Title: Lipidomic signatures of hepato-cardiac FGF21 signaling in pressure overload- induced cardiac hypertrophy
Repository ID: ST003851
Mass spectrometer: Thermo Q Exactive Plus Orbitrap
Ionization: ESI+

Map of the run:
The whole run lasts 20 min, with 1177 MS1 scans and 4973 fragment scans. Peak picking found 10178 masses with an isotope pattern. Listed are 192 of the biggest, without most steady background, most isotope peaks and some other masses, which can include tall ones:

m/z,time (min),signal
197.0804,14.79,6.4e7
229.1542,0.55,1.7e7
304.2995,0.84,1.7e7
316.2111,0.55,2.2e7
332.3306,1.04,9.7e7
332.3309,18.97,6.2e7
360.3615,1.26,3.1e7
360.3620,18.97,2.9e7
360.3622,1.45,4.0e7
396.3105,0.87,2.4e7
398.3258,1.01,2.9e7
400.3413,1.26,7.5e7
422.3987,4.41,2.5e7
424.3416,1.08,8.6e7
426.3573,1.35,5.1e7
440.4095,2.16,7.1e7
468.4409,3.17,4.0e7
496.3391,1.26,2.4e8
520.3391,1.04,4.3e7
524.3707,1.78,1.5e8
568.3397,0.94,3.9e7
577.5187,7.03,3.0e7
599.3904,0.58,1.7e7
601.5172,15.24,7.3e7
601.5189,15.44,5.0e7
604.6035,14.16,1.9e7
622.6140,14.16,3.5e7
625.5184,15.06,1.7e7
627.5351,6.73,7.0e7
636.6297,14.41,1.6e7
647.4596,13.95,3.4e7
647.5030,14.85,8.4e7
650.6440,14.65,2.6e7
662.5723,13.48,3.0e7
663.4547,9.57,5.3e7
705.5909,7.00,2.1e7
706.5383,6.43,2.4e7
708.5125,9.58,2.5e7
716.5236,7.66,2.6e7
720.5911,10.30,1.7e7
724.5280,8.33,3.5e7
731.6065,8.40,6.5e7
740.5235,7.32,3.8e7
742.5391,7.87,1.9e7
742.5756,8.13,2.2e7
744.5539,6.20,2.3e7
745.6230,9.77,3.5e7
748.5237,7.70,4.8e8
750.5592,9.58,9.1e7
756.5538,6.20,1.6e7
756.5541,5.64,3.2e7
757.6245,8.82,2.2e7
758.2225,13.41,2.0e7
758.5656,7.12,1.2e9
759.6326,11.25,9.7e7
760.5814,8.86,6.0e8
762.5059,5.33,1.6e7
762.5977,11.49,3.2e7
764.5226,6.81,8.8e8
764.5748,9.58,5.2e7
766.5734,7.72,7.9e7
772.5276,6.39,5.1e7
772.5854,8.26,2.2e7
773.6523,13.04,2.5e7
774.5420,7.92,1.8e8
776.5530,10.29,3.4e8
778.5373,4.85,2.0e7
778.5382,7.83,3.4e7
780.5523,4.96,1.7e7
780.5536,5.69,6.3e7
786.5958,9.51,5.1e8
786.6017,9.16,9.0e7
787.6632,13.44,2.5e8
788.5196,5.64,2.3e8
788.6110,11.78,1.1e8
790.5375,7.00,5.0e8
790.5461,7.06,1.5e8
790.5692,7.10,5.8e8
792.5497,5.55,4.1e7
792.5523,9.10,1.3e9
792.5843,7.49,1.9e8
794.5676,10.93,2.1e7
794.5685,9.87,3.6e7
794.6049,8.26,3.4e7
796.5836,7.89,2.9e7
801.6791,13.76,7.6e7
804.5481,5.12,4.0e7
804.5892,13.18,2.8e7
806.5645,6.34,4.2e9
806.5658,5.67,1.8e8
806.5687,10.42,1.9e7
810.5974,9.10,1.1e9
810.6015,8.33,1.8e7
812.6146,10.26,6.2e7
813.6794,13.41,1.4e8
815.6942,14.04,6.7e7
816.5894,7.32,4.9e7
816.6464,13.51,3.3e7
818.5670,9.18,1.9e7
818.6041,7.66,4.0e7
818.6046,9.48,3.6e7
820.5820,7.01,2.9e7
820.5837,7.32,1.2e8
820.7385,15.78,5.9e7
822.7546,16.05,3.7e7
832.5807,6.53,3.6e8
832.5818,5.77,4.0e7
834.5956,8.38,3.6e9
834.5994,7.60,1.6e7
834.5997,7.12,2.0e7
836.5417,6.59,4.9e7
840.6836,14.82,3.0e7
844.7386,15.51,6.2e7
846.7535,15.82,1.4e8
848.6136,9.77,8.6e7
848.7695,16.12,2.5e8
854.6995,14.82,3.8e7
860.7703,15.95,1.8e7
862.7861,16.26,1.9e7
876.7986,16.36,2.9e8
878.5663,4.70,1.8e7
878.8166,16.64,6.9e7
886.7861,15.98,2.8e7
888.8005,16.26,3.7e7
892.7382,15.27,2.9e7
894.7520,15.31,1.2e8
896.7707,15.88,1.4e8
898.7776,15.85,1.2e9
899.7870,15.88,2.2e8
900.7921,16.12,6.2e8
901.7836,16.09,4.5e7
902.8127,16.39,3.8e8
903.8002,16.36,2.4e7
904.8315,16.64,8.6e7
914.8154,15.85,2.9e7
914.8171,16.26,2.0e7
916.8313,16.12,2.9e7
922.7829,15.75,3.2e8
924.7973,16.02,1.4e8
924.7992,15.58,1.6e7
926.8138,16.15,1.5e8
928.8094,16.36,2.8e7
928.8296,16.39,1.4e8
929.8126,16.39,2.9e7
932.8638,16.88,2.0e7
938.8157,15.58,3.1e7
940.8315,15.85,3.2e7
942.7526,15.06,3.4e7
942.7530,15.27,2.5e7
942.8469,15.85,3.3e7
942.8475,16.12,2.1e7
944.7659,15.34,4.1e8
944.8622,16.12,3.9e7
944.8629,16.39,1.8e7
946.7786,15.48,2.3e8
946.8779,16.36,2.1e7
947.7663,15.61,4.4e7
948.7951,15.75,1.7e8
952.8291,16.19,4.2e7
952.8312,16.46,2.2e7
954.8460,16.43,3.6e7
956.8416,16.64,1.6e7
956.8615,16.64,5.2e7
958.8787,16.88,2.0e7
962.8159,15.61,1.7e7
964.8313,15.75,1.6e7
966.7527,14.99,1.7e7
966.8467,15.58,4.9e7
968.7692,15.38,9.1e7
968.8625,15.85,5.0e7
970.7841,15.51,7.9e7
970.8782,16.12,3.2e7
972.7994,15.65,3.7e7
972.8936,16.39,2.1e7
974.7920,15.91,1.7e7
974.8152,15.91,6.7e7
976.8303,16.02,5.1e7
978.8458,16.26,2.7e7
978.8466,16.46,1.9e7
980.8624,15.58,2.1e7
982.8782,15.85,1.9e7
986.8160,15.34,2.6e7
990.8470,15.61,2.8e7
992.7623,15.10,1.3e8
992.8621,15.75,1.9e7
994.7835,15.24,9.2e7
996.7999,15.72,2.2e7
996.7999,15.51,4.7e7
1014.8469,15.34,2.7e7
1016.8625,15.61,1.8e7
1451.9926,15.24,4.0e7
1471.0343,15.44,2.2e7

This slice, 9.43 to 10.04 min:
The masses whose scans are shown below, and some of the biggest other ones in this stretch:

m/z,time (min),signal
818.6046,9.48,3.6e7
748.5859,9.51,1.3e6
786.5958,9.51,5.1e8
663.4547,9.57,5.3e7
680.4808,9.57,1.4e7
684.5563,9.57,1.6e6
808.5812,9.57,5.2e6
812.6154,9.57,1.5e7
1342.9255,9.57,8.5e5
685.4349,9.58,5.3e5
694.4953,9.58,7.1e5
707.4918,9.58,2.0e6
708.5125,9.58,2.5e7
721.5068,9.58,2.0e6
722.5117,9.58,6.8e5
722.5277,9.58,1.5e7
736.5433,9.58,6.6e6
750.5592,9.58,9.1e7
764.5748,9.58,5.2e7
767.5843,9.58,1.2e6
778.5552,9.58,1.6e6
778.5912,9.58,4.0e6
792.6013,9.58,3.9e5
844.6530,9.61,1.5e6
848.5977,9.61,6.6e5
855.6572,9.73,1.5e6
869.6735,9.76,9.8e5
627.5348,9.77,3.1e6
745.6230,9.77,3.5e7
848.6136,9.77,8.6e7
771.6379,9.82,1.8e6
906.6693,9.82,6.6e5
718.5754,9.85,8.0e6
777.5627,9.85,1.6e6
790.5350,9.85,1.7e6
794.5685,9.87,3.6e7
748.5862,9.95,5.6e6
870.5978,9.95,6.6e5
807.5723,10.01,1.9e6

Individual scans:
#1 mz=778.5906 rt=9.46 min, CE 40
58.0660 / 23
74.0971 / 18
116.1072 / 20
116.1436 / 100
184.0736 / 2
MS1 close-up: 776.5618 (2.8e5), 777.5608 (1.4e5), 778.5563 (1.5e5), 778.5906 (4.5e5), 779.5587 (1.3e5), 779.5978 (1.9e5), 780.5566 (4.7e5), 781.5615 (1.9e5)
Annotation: By mass alone: 116.1436 C7H18N+, 74.0971 C4H12N+, 58.0660 C3H8N+.

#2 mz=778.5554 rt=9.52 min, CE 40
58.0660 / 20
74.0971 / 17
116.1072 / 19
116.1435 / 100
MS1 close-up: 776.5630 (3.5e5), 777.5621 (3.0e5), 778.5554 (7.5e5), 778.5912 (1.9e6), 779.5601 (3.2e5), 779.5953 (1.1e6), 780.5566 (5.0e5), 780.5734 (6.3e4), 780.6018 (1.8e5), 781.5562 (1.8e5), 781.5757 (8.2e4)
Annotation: By mass alone: 116.1435 C7H18N+, 74.0971 C4H12N+, 58.0660 C3H8N+. The spectrum may be mixed.

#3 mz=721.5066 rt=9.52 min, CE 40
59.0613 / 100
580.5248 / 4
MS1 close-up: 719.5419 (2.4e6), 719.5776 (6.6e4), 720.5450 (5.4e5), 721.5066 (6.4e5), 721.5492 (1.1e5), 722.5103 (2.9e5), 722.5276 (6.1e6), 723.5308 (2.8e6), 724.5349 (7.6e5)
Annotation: Best ion formula, uncertain: C44H70N2O4P+. This ion alone may not settle the call.
Annotated peaks:
  59.0613 C2H7N2+

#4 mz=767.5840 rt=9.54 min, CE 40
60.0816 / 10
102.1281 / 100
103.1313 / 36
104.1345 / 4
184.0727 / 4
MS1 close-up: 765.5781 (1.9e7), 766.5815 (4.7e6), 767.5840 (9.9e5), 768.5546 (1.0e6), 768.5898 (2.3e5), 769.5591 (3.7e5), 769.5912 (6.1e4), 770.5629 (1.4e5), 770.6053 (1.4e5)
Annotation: By mass alone: 102.1281 C6H16N+, 60.0816 C3H10N+.

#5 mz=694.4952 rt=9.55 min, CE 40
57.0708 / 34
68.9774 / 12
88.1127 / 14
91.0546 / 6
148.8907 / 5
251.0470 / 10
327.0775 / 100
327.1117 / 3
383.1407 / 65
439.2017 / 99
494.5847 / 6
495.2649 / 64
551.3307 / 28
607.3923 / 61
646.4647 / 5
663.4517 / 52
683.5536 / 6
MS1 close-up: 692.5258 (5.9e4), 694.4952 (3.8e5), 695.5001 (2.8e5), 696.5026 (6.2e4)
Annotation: By mass alone: 91.0546 C7H7+, 88.1127 C5H14N+, 57.0708 C4H9+.

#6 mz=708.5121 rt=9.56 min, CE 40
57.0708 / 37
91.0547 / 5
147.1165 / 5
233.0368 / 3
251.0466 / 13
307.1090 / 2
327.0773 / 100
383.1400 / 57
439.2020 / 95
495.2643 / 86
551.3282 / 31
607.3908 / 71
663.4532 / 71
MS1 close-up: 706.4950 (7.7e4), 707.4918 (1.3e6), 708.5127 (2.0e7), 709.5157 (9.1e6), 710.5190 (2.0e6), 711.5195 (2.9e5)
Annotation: By mass alone: 147.1165 C11H15+, 57.0708 C4H9+.

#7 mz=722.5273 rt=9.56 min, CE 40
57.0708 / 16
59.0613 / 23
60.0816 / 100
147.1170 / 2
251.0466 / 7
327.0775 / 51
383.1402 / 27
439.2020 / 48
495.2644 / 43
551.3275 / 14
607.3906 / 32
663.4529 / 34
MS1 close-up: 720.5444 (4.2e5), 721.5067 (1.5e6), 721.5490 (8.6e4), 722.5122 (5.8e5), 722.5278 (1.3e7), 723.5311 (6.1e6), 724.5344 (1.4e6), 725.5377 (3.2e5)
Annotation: By mass alone: 60.0816 C3H10N+, 59.0613 C2H7N2+, 57.0708 C4H9+.

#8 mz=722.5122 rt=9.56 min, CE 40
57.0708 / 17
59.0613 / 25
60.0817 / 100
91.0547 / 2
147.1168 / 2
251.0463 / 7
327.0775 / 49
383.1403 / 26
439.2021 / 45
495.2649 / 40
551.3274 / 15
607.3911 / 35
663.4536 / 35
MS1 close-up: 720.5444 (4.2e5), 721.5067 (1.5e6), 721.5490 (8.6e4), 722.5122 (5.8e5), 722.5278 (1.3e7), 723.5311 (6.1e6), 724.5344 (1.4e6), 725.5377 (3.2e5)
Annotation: Ion formula C43H73KNO5+; adduct and structure open. This ion alone may not settle the call. Much of the strong signal is not assigned to this ion. The spectrum may be mixed.

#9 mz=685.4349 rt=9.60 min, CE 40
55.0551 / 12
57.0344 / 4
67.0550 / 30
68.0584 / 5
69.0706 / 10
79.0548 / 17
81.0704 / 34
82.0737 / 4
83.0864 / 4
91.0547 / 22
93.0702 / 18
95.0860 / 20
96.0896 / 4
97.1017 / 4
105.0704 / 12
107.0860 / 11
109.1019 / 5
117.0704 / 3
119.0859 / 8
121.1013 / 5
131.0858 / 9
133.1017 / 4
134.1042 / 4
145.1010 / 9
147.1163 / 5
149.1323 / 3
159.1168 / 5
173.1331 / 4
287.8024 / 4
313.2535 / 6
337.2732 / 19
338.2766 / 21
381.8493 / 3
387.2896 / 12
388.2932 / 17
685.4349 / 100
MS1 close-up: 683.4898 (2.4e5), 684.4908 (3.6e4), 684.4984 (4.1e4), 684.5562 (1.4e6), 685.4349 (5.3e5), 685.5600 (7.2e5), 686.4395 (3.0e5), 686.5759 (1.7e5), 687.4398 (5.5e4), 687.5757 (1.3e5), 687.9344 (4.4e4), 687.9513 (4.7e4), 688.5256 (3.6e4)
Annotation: By mass alone: 173.1331 C13H17+, 159.1168 C12H15+, 149.1323 C11H17+, 145.1010 C11H13+, 133.1017 C10H13+, 131.0858 C10H11+, 121.1013 C9H13+, 119.0859 C9H11+, 117.0704 C9H9+, 109.1019 C8H13+, 107.0860 C8H11+, 105.0704 C8H9+, 97.1017 C7H13+, 95.0860 C7H11+, 93.0702 C7H9+, 91.0547 C7H7+, 83.0864 C6H11+, 81.0704 C6H9+, 79.0548 C6H7+, 69.0706 C5H9+, 67.0550 C5H7+, 57.0344 C3H5O+, 55.0551 C4H7+. The spectrum may be mixed.

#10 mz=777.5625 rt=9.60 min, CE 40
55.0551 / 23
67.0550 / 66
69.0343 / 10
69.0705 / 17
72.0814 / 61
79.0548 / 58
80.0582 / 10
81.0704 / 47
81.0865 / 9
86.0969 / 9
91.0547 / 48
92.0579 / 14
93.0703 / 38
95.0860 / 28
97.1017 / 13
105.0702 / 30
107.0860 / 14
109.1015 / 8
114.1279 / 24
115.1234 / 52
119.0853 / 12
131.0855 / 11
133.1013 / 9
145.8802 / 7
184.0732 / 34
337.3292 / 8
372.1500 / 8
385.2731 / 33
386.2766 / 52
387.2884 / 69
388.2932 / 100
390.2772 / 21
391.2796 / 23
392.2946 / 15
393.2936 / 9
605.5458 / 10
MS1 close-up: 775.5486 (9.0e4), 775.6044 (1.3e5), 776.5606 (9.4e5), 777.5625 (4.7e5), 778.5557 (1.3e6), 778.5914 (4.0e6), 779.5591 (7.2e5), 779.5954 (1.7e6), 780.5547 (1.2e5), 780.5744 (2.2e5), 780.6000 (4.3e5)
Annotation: Best ion formula, uncertain: C45H79NO7P+. The selected precursor is its M+1 isotope peak.

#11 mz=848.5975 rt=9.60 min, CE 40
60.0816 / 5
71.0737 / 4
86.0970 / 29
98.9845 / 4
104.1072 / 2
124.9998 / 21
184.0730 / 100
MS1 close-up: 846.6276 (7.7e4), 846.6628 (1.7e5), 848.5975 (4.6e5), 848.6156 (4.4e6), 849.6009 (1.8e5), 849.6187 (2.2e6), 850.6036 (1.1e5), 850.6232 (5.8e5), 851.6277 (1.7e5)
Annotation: By mass alone: 86.0970 C5H12N+, 60.0816 C3H10N+. The spectrum may be mixed.

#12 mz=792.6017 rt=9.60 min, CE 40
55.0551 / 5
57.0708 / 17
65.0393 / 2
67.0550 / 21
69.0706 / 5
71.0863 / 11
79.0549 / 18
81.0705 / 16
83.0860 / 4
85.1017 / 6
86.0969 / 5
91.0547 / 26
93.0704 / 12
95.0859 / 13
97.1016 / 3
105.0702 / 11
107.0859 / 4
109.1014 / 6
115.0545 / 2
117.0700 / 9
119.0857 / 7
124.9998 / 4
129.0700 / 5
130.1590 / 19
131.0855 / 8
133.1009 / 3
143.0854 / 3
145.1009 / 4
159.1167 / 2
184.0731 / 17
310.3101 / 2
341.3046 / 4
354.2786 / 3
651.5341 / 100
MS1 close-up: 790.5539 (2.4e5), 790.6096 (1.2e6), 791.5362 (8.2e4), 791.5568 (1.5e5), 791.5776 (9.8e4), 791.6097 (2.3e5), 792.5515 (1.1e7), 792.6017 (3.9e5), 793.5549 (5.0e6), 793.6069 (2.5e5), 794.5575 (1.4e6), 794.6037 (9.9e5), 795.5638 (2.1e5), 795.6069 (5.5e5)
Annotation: By mass alone: 131.0855 C10H11+, 130.1590 C8H20N+, 119.0857 C9H11+, 117.0700 C9H9+, 109.1014 C8H13+, 105.0702 C8H9+, 95.0859 C7H11+, 93.0704 C7H9+, 91.0547 C7H7+, 86.0969 C5H12N+, 85.1017 C6H13+, 81.0705 C6H9+, 79.0549 C6H7+, 71.0863 C5H11+, 67.0550 C5H7+, 57.0708 C4H9+, 55.0551 C4H7+. The spectrum may be mixed.

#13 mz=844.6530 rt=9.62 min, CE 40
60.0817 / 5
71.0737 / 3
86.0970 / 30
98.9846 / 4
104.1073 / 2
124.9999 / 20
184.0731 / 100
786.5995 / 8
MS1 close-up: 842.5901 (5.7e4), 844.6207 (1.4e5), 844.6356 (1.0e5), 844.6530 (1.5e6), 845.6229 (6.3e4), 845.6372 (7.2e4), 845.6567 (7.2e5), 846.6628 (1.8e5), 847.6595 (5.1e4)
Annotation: By mass alone: 86.0970 C5H12N+, 60.0817 C3H10N+.

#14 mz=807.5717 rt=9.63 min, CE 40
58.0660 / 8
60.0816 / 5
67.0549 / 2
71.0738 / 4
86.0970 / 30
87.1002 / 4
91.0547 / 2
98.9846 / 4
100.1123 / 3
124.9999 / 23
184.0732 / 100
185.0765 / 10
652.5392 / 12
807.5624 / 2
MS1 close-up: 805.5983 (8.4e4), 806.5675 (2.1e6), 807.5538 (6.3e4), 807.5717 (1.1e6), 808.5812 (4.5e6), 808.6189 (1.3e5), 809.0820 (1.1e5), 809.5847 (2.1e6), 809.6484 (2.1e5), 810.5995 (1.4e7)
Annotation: Likely the lipid PC 38:6 (C46H80NO8P, [M+H]+). The selected precursor is its M+1 isotope peak.

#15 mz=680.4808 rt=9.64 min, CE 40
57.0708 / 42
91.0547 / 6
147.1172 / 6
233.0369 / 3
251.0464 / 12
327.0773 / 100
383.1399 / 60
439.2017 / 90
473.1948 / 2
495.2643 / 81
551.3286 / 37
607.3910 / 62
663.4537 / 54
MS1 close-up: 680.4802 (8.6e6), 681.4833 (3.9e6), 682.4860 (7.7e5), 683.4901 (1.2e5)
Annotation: Likely Tris(2,4-di-tert-butylphenyl)phosphate, CC(C)(C)c1ccc(OP(=O)(Oc2ccc(C(C)(C)C)cc2C(C)(C)C)Oc2ccc(C(C)(C)C)cc2C(C)(C)C)c(C(C)(C)C)c1 (C42H63O4P, [M+NH4]+). Class: Organic phosphoric acids and derivatives.
Annotated peaks:
  663.4537 C42H64O4P+ (loss of NH3)
  607.3910 C38H56O4P+ (loss of C4H11N)
  551.3286 C34H48O4P+
  383.1399 C22H24O4P+
  327.0773 C18H16O4P+
  251.0464 C12H12O4P+
  147.1172 C11H15+
  91.0547 C7H7+
  57.0708 C4H9+ (piece *C(C)(C)C)
Chance of each structure for C42H63O4P [M+NH4]+:
  Tris(2,4-di-tert-butylphenyl)phosphate, CC(C)(C)c1ccc(OP(=O)(Oc2ccc(C(C)(C)C)cc2C(C)(C)C)Oc2ccc(C(C)(C)C)cc2C(C)(C)C)c(C(C)(C)C)c1 (0.71)
  something else (0.29)

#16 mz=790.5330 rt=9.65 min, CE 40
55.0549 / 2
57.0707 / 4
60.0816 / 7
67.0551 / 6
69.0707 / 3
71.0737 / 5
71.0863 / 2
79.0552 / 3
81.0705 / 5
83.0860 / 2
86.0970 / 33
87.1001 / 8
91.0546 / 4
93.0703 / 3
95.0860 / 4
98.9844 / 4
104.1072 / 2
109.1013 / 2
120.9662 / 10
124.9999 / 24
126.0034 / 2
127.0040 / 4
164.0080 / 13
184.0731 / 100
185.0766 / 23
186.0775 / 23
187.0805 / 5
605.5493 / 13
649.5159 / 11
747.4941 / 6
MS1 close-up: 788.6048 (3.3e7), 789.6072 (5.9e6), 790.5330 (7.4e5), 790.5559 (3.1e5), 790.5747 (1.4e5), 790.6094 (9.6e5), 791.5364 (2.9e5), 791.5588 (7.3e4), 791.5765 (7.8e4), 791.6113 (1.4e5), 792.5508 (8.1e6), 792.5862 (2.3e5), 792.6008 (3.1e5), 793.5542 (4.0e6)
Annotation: Best ion formula, uncertain: C45H77NO8P+. Class: Glycerophospholipids. The spectrum may be mixed.
Annotated peaks:
  747.4941 C43H72O8P+ (loss of C2H5N)
  605.5493 C39H73O4+
  184.0731 C5H15NO4P+
  124.9999 C2H6O4P+
  98.9844 H4O4P+
  95.0860 C7H11+
  91.0546 C7H7+
  86.0970 C5H12N+
  81.0705 C6H9+
  67.0551 C5H7+
  60.0816 C3H10N+
  57.0707 C4H9+

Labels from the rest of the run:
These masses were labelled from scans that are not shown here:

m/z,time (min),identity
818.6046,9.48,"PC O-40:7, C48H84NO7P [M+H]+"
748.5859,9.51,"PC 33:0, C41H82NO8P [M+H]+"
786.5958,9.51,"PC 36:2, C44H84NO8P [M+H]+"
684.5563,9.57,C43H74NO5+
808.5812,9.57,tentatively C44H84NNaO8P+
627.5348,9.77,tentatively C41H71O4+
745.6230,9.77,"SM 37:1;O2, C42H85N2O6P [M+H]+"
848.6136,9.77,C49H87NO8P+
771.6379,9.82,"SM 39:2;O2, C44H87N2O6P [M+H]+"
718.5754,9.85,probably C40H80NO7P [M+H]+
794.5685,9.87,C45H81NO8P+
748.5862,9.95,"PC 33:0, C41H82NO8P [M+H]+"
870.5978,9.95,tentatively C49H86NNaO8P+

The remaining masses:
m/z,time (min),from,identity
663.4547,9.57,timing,"probably [M+H]+ of the molecule that gives 680.4808 (likely Tris(2,4-di-tert-butylphenyl)phosphate), usually a lab contaminant"
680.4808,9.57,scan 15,"likely Tris(2,4-di-tert-butylphenyl)phosphate, C42H63O4P [M+NH4]+, usually a lab contaminant"
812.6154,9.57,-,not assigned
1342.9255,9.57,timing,"probably [2M+NH4]+ of the molecule that gives 680.4808 (likely Tris(2,4-di-tert-butylphenyl)phosphate), usually a lab contaminant"
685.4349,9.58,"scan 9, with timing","probably [M+Na]+ of the molecule that gives 680.4808 (likely Tris(2,4-di-tert-butylphenyl)phosphate), usually a lab contaminant"
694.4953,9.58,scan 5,not assigned
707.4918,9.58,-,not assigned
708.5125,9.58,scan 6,not assigned
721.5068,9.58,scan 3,tentatively C44H70N2O4P+
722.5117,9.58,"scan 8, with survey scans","probably an isotope peak of 721.5068, and not the ion that its scan alone suggests"
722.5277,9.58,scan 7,not assigned
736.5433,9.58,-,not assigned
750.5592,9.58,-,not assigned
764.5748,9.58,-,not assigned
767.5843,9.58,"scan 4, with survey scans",probably an isotope peak of 764.5748
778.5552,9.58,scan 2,not assigned
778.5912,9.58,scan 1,not assigned
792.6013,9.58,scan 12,not assigned
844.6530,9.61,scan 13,not assigned
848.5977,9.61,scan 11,not assigned
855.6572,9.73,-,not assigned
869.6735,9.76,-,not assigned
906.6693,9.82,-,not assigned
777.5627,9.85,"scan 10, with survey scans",probably an isotope peak of 776.5590
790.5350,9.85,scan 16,tentatively C45H77NO8P+ (the spectrum may be mixed)
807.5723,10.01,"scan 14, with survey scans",probably an isotope peak of 806.5687

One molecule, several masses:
- At 9.57 min, 4 masses probably come from one molecule, likely Tris(2,4-di-tert-butylphenyl)phosphate (C42H63O4P), usually a lab contaminant: 680.4808 [M+NH4]+, 663.4547 [M+H]+, 685.4349 [M+Na]+ and 1342.9255 [2M+NH4]+.